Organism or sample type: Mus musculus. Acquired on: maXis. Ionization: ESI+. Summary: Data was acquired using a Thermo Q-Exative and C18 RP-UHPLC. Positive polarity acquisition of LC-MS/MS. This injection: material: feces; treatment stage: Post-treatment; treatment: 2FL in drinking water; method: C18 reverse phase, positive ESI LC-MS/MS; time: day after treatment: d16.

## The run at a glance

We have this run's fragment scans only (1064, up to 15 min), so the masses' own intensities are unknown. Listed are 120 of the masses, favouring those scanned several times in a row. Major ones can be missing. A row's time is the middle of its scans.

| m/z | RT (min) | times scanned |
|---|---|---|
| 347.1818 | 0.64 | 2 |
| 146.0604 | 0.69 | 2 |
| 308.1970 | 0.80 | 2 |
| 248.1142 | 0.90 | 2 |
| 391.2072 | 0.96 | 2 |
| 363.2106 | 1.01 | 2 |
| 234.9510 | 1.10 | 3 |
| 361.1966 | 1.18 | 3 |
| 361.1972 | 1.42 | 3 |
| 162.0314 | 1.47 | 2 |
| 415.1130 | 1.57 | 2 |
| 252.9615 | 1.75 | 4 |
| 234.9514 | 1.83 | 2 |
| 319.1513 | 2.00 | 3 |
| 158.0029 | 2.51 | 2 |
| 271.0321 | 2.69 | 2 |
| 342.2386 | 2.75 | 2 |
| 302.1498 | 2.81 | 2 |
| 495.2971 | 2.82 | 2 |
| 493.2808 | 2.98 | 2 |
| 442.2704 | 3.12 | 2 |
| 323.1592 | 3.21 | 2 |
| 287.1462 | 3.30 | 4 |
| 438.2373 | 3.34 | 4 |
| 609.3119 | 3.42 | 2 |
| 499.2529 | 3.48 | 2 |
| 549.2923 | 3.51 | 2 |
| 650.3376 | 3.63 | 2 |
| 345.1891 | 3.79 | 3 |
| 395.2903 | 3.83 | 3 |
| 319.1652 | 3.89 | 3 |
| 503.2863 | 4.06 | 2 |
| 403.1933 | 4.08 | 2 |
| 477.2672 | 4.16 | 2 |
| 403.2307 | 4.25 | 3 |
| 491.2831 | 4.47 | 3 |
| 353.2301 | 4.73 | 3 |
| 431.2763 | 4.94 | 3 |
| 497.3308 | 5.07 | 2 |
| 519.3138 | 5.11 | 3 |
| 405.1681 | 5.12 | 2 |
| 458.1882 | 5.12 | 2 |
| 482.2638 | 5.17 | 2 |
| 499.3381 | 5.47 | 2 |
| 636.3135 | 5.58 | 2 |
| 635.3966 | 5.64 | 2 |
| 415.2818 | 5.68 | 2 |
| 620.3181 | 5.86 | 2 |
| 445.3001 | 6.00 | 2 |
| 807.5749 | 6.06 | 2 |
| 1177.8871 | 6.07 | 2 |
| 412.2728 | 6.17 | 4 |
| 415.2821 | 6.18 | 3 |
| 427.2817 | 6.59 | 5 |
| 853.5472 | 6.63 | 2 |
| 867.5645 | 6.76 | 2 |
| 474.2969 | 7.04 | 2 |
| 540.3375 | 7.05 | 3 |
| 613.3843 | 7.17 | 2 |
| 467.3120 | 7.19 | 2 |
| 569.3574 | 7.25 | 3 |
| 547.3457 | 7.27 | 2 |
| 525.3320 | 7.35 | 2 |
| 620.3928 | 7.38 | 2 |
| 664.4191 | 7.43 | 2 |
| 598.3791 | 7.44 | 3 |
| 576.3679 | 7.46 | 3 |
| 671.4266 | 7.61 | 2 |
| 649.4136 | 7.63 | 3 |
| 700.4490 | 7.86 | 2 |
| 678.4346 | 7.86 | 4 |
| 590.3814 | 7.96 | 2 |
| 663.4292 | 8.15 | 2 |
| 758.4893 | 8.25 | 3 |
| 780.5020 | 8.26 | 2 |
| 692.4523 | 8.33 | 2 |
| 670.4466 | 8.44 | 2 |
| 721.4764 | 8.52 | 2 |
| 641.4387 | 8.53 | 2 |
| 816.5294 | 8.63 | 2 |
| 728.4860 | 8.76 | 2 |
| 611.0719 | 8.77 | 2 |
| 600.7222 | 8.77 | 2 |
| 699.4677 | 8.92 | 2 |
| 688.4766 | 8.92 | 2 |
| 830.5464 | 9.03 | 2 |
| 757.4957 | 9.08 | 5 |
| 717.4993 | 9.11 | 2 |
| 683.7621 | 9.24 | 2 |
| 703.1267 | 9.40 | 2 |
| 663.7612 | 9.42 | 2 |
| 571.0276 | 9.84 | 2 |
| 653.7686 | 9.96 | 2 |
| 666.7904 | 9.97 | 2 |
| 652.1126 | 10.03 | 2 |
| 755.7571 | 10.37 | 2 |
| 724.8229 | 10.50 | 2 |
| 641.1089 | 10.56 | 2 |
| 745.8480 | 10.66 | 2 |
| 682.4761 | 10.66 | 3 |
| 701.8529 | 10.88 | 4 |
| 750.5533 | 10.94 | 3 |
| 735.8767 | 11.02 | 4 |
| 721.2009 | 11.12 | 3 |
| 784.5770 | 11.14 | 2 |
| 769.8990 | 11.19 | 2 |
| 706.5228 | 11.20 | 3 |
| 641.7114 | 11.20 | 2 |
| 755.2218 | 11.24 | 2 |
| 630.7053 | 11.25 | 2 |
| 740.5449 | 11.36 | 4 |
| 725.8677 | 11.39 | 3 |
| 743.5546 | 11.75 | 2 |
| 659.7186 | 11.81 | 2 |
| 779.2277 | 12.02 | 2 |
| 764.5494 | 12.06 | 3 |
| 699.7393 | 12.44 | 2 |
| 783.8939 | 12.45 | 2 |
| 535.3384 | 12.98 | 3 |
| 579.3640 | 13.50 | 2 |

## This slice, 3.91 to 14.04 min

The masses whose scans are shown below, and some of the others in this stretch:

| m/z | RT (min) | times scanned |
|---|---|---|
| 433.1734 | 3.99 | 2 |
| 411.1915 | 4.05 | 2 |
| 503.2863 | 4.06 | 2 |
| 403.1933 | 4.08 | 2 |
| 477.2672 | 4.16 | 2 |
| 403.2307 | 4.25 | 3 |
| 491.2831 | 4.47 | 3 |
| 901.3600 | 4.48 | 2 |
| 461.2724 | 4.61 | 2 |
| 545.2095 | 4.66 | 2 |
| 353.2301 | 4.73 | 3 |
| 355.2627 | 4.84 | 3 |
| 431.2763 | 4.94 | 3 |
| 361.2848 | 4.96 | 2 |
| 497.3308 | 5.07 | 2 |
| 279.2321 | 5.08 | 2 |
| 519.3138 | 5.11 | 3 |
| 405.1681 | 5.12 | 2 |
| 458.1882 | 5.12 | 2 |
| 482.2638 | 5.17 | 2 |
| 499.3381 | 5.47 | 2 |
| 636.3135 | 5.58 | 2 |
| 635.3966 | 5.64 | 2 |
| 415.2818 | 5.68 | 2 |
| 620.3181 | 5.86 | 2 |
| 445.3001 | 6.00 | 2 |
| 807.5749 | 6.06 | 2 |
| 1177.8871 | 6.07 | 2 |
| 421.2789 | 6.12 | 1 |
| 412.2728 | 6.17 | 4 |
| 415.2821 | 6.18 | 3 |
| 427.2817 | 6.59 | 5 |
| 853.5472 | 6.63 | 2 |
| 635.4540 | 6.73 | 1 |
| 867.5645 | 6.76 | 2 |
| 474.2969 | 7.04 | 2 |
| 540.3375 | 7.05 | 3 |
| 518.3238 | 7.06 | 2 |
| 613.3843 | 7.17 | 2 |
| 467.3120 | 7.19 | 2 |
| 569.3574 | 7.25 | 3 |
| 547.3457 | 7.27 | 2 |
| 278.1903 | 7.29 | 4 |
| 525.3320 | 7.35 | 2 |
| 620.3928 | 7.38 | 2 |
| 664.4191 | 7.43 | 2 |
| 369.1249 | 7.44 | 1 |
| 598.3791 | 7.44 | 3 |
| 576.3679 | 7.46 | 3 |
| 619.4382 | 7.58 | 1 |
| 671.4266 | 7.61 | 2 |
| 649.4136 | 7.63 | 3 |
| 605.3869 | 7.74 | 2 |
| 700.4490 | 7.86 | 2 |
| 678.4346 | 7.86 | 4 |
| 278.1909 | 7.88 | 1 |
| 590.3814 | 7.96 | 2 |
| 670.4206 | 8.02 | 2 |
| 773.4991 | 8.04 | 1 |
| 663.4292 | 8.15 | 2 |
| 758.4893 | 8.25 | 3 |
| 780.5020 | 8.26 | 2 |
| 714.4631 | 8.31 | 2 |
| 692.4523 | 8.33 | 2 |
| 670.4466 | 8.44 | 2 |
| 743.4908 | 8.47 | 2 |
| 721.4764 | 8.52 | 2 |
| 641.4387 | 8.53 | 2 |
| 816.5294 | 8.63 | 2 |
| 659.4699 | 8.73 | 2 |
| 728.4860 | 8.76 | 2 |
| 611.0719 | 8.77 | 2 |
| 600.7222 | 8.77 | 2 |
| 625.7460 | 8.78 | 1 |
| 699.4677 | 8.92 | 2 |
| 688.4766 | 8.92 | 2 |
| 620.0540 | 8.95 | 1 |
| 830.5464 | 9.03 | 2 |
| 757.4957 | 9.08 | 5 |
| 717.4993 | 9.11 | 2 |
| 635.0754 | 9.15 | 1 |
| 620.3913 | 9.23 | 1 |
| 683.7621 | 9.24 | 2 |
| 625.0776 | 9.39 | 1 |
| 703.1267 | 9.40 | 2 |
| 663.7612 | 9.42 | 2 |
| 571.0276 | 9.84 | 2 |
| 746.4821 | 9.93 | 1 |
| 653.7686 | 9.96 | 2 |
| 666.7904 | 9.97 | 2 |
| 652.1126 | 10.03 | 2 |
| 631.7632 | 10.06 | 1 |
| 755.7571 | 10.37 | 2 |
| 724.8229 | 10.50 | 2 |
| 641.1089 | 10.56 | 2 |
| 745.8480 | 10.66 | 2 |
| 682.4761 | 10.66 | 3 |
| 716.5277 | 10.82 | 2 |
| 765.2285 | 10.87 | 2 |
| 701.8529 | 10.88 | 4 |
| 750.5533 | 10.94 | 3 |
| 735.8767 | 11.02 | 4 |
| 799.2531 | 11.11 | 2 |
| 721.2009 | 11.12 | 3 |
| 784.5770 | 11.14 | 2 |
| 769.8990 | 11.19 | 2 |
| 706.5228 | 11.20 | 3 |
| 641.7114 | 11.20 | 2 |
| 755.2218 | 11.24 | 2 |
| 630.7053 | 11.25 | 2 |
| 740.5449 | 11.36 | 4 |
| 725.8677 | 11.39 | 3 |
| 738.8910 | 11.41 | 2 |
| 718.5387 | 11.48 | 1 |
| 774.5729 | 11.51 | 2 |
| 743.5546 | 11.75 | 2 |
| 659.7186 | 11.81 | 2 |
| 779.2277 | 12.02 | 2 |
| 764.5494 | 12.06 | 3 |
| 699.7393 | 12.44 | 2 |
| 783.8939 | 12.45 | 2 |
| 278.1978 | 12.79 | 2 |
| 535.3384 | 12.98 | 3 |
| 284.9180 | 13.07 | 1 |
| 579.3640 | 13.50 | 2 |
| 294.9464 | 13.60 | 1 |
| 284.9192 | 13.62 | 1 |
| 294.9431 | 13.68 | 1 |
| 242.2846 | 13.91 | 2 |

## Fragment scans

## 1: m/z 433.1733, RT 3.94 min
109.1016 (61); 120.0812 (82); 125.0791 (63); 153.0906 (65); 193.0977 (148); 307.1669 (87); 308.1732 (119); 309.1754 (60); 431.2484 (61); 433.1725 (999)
C23H26N2NaO5+; most likely C23H26N2O5 as [M+Na]+. No structure assigned. This scan alone may not settle the call. (p = 0.71).
Fragment ions: 109.1016: C8H13+; 120.0812: C8H10N+; 153.0906: C9H13O2+; 193.0977: C10H13N2O2+; 307.1669: C19H24NaO2+; 433.1725: C23H26N2NaO5+ precursor
Structure candidates for C23H26N2O5 [M+Na]+, most likely first: COc1cc(C=CC(=O)NCCCCNC(=O)C=Cc2ccc(O)cc2)ccc1O (0.20); Coumaroyl feruloylputrescine, COc1cc(C=CC(=O)N(CCCCN)C(=O)C=Cc2ccc(O)cc2)ccc1O (0.11); COc1ccc(C=CC(=O)NCCCCNC(=O)C=Cc2ccc(O)cc2)cc1O (in silico) (0.04); none of these (0.65)

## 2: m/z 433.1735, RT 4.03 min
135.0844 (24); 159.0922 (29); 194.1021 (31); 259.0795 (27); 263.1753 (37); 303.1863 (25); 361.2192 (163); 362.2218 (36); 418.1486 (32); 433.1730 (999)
Ion formula probably C23H26N2NaO5+. This scan alone may not settle the call.

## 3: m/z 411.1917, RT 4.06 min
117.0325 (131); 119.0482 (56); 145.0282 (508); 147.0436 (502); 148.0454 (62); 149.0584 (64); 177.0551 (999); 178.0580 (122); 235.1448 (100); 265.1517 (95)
Appears at about the same time as scan 1, and the two masses fit one molecule, C23H26N2O5, as [M+Na]+ there and [M+H]+ here. [M+H]+ of C23H26N2O5, probably COc1cc(C=CC(=O)NCCCCNC(=O)C=Cc2ccc(O)cc2)ccc1O. (p = 0.71).
Fragment ions: 117.0325: C8H5O+; 119.0482: C8H7O+ from *C=Cc1ccc(O)cc1; 145.0282: C9H5O2+; 147.0436: C9H7O2+ coumaroyl acylium; 177.0551: C10H9O3+ feruloyl acylium; 235.1448: C13H19N2O2+ from *NCCCCNC(=O)C=Cc1ccc(O)cc1
Structure candidates for C23H26N2O5 [M+H]+, most likely first: COc1cc(C=CC(=O)NCCCCNC(=O)C=Cc2ccc(O)cc2)ccc1O (0.71); Coumaroyl feruloylputrescine, COc1cc(C=CC(=O)N(CCCCN)C(=O)C=Cc2ccc(O)cc2)ccc1O (0.04); none of these (0.25)

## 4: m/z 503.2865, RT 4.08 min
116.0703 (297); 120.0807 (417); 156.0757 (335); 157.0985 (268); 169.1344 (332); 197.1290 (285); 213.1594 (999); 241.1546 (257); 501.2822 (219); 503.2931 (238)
C26H39N4O6+; most likely C26H38N4O6 as [M+H]+. No structure assigned. This scan alone may not settle the call. (p = 0.88).
Fragment ions: 116.0703: C5H10NO2+; 120.0807: C8H10N+; 156.0757: C6H10N3O2+; 169.1344: C9H17N2O+; 197.1290: C10H17N2O2+; 213.1594: C11H21N2O2+; 241.1546: C12H21N2O3+

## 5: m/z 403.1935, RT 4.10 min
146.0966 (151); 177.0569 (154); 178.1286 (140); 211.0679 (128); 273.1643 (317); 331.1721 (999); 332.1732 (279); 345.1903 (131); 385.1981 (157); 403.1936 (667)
Ion formula probably C17H32NaO9+. This scan alone may not settle the call.

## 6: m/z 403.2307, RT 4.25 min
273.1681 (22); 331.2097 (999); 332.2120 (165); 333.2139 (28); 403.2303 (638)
C18H36NaO8+; most likely C18H36O8 as [M+Na]+. No structure assigned. (p = 0.85).
Fragment ions: 331.2097: C15H32NaO6+ loss of C3H4O2; 403.2303: C18H36NaO8+ precursor

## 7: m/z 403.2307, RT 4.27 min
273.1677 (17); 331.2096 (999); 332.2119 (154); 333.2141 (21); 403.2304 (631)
C18H36NaO8+; most likely C18H36O8 as [M+Na]+. No structure assigned. (p = 0.85).
Fragment ions: 331.2096: C15H32NaO6+ loss of C3H4O2; 403.2304: C18H36NaO8+ precursor

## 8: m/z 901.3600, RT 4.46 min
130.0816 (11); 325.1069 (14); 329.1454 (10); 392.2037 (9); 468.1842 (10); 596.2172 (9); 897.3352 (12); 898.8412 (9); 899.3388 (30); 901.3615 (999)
Ion formula probably C48H54N4NaO12+. This ion alone may not settle the call. (p = 0.71)

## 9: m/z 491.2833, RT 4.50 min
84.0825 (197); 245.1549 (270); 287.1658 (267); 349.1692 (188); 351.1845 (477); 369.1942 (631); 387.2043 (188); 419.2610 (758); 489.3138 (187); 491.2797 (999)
Unknown.

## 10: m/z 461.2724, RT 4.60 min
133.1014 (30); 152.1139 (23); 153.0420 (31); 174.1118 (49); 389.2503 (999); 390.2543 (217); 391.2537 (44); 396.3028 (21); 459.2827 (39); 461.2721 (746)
C21H42NaO9+; most likely C21H42O9 as [M+Na]+. No structure assigned. This scan alone may not settle the call. (p = 0.91).
Fragment ions: 389.2503: C18H38NaO7+ loss of C3H4O2; 461.2721: C21H42NaO9+ precursor
Structure candidates for C21H42O9 [M+Na]+, most likely first: CCCCCCOCCOCCOCCOCCOCCOCCOCCC(=O)O (0.35); CC(O)COC(C)COC(C)COC(C)COC(C)COC(C)COCCC(=O)O (0.15); none of these (0.50)

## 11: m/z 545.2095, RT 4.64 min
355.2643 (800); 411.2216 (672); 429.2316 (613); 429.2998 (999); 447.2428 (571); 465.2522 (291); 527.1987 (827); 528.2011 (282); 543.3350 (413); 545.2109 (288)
Mass differences fit H2O to 527.1987, SO3 to 465.2522.

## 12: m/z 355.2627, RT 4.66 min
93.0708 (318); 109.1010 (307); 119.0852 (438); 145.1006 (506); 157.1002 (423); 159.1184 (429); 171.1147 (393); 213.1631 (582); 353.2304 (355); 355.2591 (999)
Low-mass fragments fit 145.1006 C11H13+, 119.0852 C9H11+, 109.1010 C8H13+. Formula candidates: C24H35O2+ 0.42.

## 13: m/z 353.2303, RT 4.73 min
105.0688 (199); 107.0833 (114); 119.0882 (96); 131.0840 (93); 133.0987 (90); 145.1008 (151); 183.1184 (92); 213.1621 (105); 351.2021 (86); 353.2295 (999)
Low-mass fragments fit 145.1008 C11H13+.

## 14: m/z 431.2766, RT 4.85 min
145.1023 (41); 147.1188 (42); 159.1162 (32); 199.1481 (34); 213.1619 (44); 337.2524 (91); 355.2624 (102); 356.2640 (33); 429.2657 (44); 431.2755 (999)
Composition C24H40NaO5+; not identified further.

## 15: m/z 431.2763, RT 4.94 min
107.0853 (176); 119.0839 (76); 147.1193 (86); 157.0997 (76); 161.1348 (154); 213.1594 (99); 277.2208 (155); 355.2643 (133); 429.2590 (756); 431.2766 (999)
Ion formula probably C24H40NaO5+.

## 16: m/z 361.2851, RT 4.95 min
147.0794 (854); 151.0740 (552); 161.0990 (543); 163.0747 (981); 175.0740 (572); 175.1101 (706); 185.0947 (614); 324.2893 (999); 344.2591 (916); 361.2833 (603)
Composition C22H37N2O2+; not identified further. This scan alone may not settle the call.

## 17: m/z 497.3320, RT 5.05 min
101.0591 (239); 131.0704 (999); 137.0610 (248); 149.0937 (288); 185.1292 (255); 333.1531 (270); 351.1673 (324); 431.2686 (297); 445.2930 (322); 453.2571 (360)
Ion formula probably C24H49O10+. This ion alone may not settle the call. Much of the strong signal is not assigned to this ion.

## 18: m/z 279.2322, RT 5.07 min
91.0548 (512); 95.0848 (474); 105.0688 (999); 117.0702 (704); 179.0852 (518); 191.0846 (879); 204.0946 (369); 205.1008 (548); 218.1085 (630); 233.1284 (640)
Composition C18H31O2+; not identified further. This scan alone may not settle the call. Much of the strong signal is not assigned to this ion.

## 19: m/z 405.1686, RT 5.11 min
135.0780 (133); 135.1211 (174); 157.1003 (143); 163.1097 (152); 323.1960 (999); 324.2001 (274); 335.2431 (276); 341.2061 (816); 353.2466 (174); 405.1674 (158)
Unknown.

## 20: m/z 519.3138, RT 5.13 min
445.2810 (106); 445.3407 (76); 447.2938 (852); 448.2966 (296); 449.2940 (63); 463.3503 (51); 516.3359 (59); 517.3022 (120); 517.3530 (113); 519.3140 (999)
C24H48NaO10+; most likely C24H48O10 as [M+Na]+. No structure assigned. This scan alone may not settle the call. (p = 0.79).
Fragment ions: 445.2810: C23H41O8+; 519.3140: C24H48NaO10+ precursor
Structure candidates for C24H48O10 [M+Na]+, most likely first: CC(O)COC(C)COC(C)COC(C)COC(C)COC(C)COC(C)COCCC(=O)O (0.16); CC(O)COC(C)COC(C)COC(C)COC(C)COC(C)COC(C)COC(C)C(=O)O (in silico) (0.03); none of these (0.81)

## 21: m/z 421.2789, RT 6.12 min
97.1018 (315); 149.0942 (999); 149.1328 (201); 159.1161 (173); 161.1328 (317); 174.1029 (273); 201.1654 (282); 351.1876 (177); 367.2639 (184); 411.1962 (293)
Low-mass fragments fit 161.1328 C12H17+, 159.1161 C12H15+, 149.1328 C11H17+, 97.1018 C7H13+.

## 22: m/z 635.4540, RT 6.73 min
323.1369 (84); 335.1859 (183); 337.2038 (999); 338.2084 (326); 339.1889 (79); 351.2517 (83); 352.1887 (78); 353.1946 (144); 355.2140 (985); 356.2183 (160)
Unassigned.

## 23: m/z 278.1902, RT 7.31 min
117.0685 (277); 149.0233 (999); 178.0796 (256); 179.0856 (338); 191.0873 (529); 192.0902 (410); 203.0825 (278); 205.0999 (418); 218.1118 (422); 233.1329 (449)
Composition C20H24N+; not identified further. This scan alone may not settle the call. Much of the strong signal is not assigned to this ion.

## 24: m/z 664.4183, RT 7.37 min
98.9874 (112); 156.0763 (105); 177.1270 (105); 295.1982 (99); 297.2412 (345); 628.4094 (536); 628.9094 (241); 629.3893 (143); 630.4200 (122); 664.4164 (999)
Low-mass fragments fit 156.0763 C6H10N3O2+.

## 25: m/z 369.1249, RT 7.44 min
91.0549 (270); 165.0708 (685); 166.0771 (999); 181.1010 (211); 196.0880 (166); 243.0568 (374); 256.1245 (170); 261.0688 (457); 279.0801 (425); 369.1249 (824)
C21H22O4P+; most likely C21H21O4P as [M+H]+. No structure assigned. (p = 0.96). Class: Organic phosphoric acids and derivatives.
Fragment ions: 91.0549: C7H7+; 166.0771: C13H10+•; 181.1010: C14H13+; 196.0880: C14H12O+•; 256.1245: C20H16+•; 279.0801: C21H11O+; 369.1249: C21H22O4P+ precursor
Structure candidates for C21H21O4P [M+H]+, most likely first: Tri-o-tolyl phosphate, Cc1ccccc1OP(=O)(Oc1ccccc1C)Oc1ccccc1C (0.21); Tris(4-methylphenyl) phosphate, Cc1ccc(OP(=O)(Oc2ccc(C)cc2)Oc2ccc(C)cc2)cc1 (0.15); Tri-m-Tolyl Phosphate, Cc1cccc(OP(=O)(Oc2cccc(C)c2)Oc2cccc(C)c2)c1 (0.11); Cc1ccc(OP(=O)(Oc2cccc(C)c2)Oc2cccc(C)c2)cc1 (0.03); none of these (0.50)

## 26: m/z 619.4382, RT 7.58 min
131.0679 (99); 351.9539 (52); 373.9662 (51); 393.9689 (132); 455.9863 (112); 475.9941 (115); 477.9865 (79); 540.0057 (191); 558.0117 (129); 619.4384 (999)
No annotation.

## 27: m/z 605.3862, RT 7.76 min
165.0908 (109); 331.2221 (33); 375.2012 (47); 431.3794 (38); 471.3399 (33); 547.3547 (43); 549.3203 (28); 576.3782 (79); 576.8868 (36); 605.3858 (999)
No annotation.

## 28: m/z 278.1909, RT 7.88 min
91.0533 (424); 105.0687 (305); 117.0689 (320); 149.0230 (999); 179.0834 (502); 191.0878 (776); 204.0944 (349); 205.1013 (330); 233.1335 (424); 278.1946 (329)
Composition C20H24N+; not identified further. Much of the strong signal is not assigned to this ion.

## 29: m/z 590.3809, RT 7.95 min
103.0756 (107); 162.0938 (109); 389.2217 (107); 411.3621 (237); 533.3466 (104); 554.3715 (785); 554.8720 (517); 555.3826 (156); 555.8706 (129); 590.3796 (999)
Low-mass fragments fit 103.0756 C5H11O2+.

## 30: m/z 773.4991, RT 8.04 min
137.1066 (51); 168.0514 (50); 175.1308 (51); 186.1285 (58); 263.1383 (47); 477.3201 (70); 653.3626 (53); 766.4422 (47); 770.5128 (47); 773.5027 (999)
Ion formula probably C48H69O8+. The call may need more than this one scan.

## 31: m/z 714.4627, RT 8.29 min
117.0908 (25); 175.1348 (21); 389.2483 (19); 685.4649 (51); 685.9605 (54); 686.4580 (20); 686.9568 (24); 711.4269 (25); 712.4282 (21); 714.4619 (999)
Low-mass fragments fit 117.0908 C6H13O2+.

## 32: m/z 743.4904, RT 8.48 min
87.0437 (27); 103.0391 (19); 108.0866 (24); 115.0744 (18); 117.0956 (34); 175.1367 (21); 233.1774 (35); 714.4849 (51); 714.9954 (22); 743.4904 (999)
Low-mass fragments fit 103.0391 C4H7O3+, 87.0437 C4H7O2+.

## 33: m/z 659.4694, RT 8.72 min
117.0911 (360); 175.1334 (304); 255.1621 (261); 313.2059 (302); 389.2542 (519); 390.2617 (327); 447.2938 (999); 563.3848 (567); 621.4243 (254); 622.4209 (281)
Low-mass fragments fit 117.0911 C6H13O2+.

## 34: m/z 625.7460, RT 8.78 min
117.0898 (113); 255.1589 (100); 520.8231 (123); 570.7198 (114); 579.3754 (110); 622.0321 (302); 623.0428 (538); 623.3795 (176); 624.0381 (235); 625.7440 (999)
No annotation.

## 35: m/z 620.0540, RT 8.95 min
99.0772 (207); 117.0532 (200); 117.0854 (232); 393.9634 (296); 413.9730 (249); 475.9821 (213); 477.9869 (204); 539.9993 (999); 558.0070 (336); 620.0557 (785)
Likely inorganic or metal-containing ion. This scan alone may not settle the call. (p = 0.76)

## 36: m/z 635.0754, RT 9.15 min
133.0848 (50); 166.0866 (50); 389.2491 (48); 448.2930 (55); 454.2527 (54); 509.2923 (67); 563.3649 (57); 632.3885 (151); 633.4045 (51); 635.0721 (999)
Low-mass fragments fit 166.0866 C9H12NO2+.

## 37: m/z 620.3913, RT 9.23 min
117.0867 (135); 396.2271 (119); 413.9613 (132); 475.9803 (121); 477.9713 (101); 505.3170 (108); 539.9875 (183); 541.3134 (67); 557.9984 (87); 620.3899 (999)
Unassigned.

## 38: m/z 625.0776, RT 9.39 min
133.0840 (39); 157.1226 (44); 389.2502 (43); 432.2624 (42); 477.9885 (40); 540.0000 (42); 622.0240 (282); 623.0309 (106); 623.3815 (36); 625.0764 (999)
Low-mass fragments fit 157.1226 C9H17O2+.

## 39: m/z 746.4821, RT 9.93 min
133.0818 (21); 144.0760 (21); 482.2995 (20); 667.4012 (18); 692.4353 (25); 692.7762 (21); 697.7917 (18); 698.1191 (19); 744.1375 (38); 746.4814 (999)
Ion formula probably C42H68NO10+.

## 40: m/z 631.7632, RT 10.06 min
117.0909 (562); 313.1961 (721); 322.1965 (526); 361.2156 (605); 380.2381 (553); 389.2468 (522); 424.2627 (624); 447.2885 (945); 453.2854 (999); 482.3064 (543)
Low-mass fragments fit 117.0909 C6H13O2+.

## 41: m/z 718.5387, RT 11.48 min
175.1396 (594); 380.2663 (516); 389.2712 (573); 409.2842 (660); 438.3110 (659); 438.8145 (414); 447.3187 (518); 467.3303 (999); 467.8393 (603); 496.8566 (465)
Ion formula probably C39H77NO8P+. This scan alone may not settle the call.

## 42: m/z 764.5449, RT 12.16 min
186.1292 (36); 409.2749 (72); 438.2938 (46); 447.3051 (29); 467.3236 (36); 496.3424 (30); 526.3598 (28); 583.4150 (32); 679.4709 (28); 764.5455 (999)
No confident match or formula.

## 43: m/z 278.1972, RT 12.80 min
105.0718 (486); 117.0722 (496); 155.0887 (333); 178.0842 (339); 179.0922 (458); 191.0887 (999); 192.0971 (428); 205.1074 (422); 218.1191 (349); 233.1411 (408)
No annotation.

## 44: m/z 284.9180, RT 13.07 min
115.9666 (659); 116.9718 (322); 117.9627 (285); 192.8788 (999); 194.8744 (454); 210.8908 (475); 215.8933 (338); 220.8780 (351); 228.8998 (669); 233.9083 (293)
Likely inorganic or metal-containing ion. (p = 0.65)

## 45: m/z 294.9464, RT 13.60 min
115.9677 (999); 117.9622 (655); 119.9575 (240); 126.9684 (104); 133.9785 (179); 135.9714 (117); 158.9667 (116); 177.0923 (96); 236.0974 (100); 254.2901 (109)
Likely inorganic or metal-containing ion. (p = 0.65)

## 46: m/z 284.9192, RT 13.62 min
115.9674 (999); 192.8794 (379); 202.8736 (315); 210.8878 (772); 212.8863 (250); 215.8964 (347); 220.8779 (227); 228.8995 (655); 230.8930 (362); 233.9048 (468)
Likely inorganic or metal-containing ion. This scan alone may not settle the call. (p = 0.77)

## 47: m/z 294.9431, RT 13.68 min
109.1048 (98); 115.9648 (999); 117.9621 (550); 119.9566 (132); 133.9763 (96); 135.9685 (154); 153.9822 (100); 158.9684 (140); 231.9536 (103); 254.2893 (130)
Likely inorganic or metal-containing ion. (p = 0.65)

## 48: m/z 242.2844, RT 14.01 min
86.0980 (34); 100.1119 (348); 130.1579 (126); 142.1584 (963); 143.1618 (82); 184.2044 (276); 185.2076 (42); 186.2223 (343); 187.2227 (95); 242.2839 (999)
Composition C16H36N+; not identified further. (p = 0.98). Class: Organonitrogen compounds. This scan alone may not settle the call.
Fragment ions: 100.1119: C6H14N+; 142.1584: C9H20N+; 186.2223: C12H28N+ loss of C4H8; 242.2839: C16H36N+ precursor

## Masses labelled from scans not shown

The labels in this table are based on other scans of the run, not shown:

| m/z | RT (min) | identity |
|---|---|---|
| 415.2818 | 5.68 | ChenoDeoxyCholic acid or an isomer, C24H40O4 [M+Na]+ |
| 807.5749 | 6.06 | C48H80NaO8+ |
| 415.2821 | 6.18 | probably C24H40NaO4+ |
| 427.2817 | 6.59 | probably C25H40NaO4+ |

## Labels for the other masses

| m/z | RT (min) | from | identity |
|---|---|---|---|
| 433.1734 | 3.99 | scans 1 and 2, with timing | probably [M+Na]+ of the molecule that gives 411.1915 (C23H26N2O5) |
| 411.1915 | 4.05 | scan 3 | likely COc1cc(C=CC(=O)NCCCCNC(=O)C=Cc2ccc(O)cc2)ccc1O, C23H26N2O5 [M+H]+ |
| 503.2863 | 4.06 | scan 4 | probably C26H38N4O6 [M+H]+ |
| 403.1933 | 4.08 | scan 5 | tentatively C17H32NaO9+ |
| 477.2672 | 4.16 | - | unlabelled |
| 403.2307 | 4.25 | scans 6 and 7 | probably C18H36O8 [M+Na]+ |
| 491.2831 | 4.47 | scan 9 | unlabelled |
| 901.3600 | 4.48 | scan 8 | tentatively C48H54N4NaO12+ |
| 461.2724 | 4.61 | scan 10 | probably C21H42O9 [M+Na]+ |
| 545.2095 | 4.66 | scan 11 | unlabelled |
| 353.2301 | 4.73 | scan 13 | unlabelled |
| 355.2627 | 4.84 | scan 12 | unlabelled |
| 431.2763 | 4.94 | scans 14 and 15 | probably C24H40NaO5+ |
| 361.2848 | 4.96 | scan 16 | probably C22H37N2O2+ |
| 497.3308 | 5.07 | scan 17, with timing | probably [M+H]+ of the molecule that gives 519.3138 (C24H48O10) |
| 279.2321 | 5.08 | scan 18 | probably C18H31O2+ (the spectrum may be mixed) |
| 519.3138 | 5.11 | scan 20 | probably C24H48O10 [M+Na]+ |
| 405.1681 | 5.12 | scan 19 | unlabelled |
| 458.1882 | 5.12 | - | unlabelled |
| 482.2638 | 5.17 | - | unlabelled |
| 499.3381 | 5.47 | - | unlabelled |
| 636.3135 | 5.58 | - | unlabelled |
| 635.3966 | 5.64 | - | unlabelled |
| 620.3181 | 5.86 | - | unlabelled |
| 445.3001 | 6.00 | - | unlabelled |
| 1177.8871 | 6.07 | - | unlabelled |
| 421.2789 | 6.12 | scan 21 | unlabelled |
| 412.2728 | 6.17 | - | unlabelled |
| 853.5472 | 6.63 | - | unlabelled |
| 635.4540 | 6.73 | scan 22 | unlabelled |
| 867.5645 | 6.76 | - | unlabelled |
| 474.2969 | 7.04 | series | probably an ethoxylated polymer, in a series with steps of C2H4O |
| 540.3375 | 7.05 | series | probably an ethoxylated polymer, in a series with steps of C2H4O |
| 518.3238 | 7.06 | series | probably an ethoxylated polymer, in a series with steps of C2H4O |
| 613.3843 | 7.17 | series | probably an ethoxylated polymer, in a series with steps of C2H4O |
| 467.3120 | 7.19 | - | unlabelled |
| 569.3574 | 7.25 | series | probably an ethoxylated polymer, in a series with steps of C2H4O |
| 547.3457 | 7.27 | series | probably an ethoxylated polymer, in a series with steps of C2H4O |
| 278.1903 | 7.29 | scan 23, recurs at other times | probably C20H24N+ (the spectrum may be mixed) (perhaps background, or a peak's tail) |
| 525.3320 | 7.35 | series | probably an ethoxylated polymer, in a series with steps of C2H4O |
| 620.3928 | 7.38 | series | probably an ethoxylated polymer, in a series with steps of C2H4O |
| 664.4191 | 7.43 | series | probably an ethoxylated polymer, in a series with steps of C2H4O |
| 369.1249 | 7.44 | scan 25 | probably C21H21O4P [M+H]+ |
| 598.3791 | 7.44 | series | probably an ethoxylated polymer, in a series with steps of C2H4O |
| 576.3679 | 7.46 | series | probably an ethoxylated polymer, in a series with steps of C2H4O |
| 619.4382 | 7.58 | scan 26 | unlabelled |
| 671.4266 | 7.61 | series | probably an ethoxylated polymer, in a series with steps of C2H4O |
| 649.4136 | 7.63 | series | probably an ethoxylated polymer, in a series with steps of C2H4O |
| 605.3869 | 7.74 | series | probably an ethoxylated polymer, in a series with steps of C2H4O |
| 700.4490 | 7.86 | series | probably an ethoxylated polymer, in a series with steps of C2H4O |
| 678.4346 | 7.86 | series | probably an ethoxylated polymer, in a series with steps of C2H4O |
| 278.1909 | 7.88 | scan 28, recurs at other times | probably C20H24N+ (the spectrum may be mixed) (perhaps background, or a peak's tail) |
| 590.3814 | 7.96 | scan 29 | unlabelled |
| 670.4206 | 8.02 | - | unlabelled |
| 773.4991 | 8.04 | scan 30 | tentatively C48H69O8+ |
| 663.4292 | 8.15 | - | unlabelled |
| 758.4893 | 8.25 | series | probably an ethoxylated polymer, in a series with steps of C2H4O |
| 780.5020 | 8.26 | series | probably an ethoxylated polymer, in a series with steps of C2H4O |
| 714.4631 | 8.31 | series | probably an ethoxylated polymer, in a series with steps of C2H4O |
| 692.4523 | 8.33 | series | probably an ethoxylated polymer, in a series with steps of C2H4O |
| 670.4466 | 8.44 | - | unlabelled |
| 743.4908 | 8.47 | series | probably an ethoxylated polymer, in a series with steps of C2H4O |
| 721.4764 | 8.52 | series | probably an ethoxylated polymer, in a series with steps of C2H4O |
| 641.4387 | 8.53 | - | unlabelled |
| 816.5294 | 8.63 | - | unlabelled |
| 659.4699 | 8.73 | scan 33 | unlabelled |
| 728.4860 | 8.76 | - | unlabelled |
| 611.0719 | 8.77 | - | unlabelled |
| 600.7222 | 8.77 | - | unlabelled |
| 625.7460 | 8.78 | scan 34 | unlabelled |
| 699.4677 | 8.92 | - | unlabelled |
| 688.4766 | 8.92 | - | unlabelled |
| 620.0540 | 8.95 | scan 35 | probably an inorganic or metal-containing ion |
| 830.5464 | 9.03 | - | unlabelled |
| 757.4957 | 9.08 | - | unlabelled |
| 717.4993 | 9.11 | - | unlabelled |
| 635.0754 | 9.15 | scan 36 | unlabelled |
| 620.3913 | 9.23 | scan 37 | unlabelled |
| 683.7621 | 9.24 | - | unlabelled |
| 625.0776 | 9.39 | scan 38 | unlabelled |
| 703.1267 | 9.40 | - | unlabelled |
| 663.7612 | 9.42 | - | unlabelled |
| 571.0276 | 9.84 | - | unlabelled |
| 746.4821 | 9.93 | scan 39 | tentatively C42H68NO10+ |
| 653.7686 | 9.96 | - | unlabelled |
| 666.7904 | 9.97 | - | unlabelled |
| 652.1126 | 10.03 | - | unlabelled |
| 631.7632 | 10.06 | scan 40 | unlabelled |
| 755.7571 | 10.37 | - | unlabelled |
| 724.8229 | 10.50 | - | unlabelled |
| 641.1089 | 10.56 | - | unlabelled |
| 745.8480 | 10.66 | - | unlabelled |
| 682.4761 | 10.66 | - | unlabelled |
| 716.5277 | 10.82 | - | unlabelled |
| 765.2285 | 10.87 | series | probably an ethoxylated polymer, in a series with steps of C2H4O |
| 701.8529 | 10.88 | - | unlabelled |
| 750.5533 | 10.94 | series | probably an ethoxylated polymer, in a series with steps of C2H4O |
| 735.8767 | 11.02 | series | probably an ethoxylated polymer, in a series with steps of C2H4O |
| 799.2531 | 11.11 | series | probably an ethoxylated polymer, in a series with steps of C2H4O |
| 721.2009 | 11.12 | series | probably an ethoxylated polymer, in a series with steps of C2H4O |
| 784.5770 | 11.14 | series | probably an ethoxylated polymer, in a series with steps of C2H4O |
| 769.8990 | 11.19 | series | probably an ethoxylated polymer, in a series with steps of C2H4O |
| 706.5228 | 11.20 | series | probably an ethoxylated polymer, in a series with steps of C2H4O |
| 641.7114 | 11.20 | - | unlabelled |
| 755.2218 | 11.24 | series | probably an ethoxylated polymer, in a series with steps of C2H4O |
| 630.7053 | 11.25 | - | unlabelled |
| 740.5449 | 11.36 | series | probably an ethoxylated polymer, in a series with steps of C2H4O |
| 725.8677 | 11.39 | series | probably an ethoxylated polymer, in a series with steps of C2H4O |
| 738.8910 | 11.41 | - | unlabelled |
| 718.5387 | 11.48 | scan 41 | tentatively C39H77NO8P+ |
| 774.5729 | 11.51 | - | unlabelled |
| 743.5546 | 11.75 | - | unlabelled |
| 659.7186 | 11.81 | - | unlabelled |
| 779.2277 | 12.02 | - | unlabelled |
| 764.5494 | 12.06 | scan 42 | unlabelled |
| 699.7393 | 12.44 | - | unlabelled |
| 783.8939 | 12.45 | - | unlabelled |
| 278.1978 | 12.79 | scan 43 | unlabelled |
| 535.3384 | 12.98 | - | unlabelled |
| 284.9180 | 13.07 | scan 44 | probably an inorganic or metal-containing ion |
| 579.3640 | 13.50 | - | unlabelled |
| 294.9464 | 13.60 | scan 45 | probably an inorganic or metal-containing ion |
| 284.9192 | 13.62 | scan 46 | probably an inorganic or metal-containing ion |
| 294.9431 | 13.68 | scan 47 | probably an inorganic or metal-containing ion |
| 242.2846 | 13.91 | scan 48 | probably C16H36N+ |

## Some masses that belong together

- At 4.05 min, 2 masses probably come from one molecule, likely COc1cc(C=CC(=O)NCCCCNC(=O)C=Cc2ccc(O)cc2)ccc1O (C23H26N2O5): 411.1915 [M+H]+ and 433.1734 [M+Na]+.
- At 5.11 min, 2 masses probably come from one molecule, C24H48O10: 519.3138 [M+Na]+ and 497.3308 [M+H]+.